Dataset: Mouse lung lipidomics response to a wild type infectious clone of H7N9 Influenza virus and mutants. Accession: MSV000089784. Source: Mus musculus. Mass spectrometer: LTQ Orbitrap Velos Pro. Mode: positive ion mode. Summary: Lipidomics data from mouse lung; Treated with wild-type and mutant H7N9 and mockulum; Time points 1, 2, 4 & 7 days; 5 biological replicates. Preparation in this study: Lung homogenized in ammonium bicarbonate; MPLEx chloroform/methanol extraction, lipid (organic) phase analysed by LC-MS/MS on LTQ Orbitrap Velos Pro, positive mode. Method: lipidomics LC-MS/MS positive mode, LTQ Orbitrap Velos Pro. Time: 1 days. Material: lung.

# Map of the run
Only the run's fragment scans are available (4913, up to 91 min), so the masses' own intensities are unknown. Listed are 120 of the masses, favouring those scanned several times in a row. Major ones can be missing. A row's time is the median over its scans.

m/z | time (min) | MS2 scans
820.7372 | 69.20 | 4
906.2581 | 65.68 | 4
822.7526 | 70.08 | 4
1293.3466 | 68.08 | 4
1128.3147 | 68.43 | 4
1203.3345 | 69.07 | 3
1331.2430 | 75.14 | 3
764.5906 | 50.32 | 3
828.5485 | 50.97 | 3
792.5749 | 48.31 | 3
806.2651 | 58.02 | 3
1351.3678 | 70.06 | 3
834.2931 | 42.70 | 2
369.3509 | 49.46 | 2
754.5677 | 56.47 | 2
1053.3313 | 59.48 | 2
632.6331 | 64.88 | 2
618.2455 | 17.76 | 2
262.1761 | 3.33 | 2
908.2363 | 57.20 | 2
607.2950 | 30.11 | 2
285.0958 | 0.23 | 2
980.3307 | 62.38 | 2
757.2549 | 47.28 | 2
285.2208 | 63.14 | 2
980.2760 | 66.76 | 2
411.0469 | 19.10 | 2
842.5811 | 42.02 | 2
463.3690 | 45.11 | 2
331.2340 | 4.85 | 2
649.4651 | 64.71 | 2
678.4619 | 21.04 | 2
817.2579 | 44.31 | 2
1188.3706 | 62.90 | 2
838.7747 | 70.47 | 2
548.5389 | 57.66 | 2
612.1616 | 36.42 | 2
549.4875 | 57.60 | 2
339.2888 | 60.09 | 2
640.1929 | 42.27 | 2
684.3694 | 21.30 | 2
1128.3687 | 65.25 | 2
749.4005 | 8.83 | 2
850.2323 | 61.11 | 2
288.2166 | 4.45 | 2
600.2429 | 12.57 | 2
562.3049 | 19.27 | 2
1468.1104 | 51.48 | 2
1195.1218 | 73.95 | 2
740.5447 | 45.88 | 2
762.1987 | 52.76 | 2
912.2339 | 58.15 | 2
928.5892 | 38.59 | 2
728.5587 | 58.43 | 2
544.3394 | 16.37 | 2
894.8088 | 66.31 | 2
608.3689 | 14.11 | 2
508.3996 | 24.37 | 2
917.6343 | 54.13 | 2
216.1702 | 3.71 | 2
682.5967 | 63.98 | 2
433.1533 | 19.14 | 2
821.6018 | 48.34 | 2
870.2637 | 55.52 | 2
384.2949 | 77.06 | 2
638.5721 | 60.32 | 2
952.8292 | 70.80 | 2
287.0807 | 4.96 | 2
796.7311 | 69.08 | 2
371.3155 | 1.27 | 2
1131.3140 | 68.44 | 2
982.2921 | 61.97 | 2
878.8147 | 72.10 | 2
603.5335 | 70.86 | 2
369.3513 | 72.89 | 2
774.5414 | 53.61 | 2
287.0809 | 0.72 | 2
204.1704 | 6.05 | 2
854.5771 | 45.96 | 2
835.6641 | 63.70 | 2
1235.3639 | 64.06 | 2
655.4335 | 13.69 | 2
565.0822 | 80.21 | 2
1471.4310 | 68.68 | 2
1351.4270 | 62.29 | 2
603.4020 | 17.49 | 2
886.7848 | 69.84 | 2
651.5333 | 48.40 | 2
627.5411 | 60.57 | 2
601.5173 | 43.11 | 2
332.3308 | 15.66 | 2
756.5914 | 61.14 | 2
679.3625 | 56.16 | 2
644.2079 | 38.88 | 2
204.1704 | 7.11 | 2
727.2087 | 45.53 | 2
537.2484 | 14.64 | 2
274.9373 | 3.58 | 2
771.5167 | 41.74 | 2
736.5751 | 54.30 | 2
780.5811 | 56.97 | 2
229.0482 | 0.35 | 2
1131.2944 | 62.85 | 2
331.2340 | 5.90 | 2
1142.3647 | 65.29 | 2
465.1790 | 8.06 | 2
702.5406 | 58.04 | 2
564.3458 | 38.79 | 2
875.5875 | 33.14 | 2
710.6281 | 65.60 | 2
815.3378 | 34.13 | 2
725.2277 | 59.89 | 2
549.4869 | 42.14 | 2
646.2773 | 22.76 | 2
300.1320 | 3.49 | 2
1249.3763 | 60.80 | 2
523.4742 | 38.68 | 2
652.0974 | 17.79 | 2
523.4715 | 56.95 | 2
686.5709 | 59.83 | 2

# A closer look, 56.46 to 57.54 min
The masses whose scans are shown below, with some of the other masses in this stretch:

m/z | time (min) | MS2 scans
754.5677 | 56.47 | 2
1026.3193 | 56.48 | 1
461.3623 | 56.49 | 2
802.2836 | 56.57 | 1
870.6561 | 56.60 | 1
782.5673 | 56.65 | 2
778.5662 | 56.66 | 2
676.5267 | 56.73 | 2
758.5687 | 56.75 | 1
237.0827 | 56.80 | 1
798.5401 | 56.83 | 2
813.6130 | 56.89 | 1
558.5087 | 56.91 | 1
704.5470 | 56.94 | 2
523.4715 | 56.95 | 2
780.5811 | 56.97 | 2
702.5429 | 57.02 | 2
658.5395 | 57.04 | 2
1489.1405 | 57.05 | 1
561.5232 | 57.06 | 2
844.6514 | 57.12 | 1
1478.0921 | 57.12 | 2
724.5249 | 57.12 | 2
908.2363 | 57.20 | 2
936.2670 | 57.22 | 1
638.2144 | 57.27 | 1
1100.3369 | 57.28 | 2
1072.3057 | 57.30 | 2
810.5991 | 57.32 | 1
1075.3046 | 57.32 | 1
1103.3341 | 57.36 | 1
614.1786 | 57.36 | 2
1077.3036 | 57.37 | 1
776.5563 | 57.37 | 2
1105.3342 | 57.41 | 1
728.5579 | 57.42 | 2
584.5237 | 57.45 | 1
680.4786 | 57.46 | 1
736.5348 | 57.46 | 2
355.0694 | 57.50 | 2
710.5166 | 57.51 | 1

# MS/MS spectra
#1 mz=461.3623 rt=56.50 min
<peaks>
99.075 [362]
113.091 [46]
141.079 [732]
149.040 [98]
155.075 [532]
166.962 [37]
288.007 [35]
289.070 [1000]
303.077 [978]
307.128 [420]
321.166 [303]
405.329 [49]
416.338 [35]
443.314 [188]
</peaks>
Best ion formula, uncertain: C29H49O4+. A better scan would help confirm this. Some main peaks are unassigned, so the spectrum may be mixed.

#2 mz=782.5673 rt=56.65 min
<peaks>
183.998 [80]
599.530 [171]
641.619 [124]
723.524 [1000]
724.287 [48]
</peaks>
Ion formula C42H82NNaO8P+; adduct and structure open. A better scan would help confirm this.

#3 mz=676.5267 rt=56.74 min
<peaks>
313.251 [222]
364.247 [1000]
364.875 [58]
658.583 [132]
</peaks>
Ion formula C37H75NO7P+; adduct and structure open. A better scan would help confirm this.

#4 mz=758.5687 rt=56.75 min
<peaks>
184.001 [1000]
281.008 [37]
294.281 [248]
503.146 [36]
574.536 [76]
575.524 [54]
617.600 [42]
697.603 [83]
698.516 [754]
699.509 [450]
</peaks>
Best ion formula, uncertain: C42H81NO8P+.

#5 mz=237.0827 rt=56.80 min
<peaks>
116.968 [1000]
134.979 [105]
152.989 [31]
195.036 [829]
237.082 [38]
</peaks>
Reads as inorganic or metal-containing ion. Confidence 0.93.

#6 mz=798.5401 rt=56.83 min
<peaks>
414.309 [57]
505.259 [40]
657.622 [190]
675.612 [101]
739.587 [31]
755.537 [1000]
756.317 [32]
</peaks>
Neutral losses: HNCO to 755.537. A weak lead: PE O-40:7, C45H78NO7P, [M+Na]+. A better scan would help confirm this. Confidence 0.69.

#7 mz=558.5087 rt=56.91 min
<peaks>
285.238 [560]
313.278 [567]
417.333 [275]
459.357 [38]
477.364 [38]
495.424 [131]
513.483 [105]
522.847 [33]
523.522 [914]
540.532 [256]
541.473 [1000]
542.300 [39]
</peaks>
Best ion formula, uncertain: C33H68NO5+. Some main peaks are unassigned, so the spectrum may be mixed.

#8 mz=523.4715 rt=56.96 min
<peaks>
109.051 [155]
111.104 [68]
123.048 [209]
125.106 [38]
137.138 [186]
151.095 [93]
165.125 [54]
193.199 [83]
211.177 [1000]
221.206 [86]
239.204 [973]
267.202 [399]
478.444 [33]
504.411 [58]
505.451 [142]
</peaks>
Ion formula C33H63O4+; adduct and structure open. A better scan would help confirm this.

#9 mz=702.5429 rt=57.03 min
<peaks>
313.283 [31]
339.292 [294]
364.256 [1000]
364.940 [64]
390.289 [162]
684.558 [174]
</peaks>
Ion formula C39H77NO7P+; adduct and structure open.

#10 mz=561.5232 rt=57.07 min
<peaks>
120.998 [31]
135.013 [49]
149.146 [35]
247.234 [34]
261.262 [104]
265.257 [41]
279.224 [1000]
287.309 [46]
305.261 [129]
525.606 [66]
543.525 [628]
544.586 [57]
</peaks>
Best ion formula, uncertain: C37H69O3+. A better scan would help confirm this. Some main peaks are unassigned, so the spectrum may be mixed.

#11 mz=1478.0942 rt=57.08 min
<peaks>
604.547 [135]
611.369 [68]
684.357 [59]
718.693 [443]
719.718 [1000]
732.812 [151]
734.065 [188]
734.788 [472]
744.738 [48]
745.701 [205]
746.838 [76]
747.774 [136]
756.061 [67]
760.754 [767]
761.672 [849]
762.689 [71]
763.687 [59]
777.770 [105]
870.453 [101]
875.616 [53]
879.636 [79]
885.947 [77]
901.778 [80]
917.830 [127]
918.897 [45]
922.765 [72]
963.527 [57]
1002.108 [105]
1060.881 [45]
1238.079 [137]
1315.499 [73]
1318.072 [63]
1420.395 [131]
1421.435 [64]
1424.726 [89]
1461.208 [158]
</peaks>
Best ion formula, uncertain: C82H156N2NaO14P2+. This ion alone may not settle the call. Some main peaks are unassigned, so the spectrum may be mixed.

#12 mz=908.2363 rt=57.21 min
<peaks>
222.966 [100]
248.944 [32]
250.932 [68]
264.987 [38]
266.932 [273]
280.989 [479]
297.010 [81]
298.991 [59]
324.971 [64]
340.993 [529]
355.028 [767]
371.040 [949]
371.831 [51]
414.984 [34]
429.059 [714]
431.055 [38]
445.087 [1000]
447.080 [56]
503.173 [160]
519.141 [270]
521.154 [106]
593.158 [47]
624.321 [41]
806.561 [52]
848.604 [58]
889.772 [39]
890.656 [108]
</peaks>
Reads as siloxane background ion. A better scan would help confirm this. Confidence 0.93.

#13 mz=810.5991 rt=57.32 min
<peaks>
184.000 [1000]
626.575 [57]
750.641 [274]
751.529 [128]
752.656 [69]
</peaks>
Neutral losses: C3H9N to 751.529. Assigned ions: 751.529 C43H76O8P+, 184.000 C3H7NO6P+. A weak lead: PC 38:4, C46H85NO8P, [M]+. Confidence 0.59.

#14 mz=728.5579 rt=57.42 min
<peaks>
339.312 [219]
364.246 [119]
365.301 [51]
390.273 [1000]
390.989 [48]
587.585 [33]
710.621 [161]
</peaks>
Best ion formula, uncertain: C41H79NO7P+. A better scan would help confirm this.

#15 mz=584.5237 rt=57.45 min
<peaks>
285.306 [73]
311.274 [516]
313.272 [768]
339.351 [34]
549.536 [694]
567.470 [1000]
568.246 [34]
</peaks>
Peaks explained: 313.272 C19H37O3+, 311.274 C23H35+. Best ion formula, uncertain: C35H70NO5+. Some main peaks are unassigned, so the spectrum may be mixed.

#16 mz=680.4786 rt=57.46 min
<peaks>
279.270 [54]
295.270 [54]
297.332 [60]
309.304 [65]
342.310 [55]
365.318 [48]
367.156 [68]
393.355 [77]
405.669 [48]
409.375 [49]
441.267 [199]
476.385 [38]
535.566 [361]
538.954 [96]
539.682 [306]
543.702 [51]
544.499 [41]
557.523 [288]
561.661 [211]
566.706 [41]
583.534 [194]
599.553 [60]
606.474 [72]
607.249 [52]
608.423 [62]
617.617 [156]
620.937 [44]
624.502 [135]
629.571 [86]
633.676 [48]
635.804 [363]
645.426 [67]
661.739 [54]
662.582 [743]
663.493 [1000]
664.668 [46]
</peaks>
Best ion formula, uncertain: C42H67NO4P+. This ion alone may not settle the call. Some main peaks are unassigned, so the spectrum may be mixed.

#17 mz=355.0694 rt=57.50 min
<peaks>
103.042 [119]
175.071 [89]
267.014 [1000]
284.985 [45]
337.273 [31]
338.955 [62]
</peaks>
Reads as siloxane background ion. A better scan would help confirm this. Confidence 0.93.

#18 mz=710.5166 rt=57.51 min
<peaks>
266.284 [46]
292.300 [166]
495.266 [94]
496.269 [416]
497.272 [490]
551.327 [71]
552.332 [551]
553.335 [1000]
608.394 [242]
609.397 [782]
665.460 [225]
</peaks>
Neutral losses: C2H7N to 665.460. Formula candidates: C40H72NO9+ 0.25. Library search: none.

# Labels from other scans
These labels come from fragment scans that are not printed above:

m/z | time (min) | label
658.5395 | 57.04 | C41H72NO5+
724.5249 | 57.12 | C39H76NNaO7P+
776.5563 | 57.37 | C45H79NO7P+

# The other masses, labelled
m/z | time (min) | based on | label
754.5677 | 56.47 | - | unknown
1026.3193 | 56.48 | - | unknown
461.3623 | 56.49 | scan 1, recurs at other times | tentatively C29H49O4+ (the spectrum may be mixed) (perhaps background, or a peak's tail)
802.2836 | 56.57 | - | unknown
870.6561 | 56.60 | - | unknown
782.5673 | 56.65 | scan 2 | probably C42H82NNaO8P+
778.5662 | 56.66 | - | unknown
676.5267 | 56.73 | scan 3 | probably C37H75NO7P+
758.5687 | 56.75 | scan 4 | tentatively C42H81NO8P+
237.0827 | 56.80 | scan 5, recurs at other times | probably an inorganic or metal-containing ion (perhaps background, or a peak's tail)
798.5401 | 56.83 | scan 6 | tentatively PE O-40:7, C45H78NO7P [M+Na]+
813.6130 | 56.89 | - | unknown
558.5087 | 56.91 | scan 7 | tentatively C33H68NO5+ (the spectrum may be mixed)
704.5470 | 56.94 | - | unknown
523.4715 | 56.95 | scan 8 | probably C33H63O4+
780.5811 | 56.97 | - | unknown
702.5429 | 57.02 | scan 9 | probably C39H77NO7P+
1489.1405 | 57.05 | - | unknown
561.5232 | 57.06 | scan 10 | tentatively C37H69O3+ (the spectrum may be mixed)
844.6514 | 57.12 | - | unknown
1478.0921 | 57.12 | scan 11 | tentatively C82H156N2NaO14P2+ (the spectrum may be mixed)
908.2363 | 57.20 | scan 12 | probably a siloxane background ion
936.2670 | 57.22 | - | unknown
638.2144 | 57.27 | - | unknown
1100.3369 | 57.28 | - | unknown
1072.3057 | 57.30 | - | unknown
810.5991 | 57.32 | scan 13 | tentatively PC 38:4, C46H85NO8P [M]+
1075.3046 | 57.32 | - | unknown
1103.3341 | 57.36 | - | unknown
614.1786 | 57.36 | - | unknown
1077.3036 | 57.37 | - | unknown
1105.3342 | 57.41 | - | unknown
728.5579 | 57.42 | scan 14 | tentatively C41H79NO7P+
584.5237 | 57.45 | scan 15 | tentatively C35H70NO5+ (the spectrum may be mixed)
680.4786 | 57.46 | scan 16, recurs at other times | tentatively C42H67NO4P+ (the spectrum may be mixed) (perhaps background, or a peak's tail)
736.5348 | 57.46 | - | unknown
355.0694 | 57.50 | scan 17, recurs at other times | probably a siloxane background ion (perhaps background, or a peak's tail)
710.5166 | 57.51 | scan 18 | unknown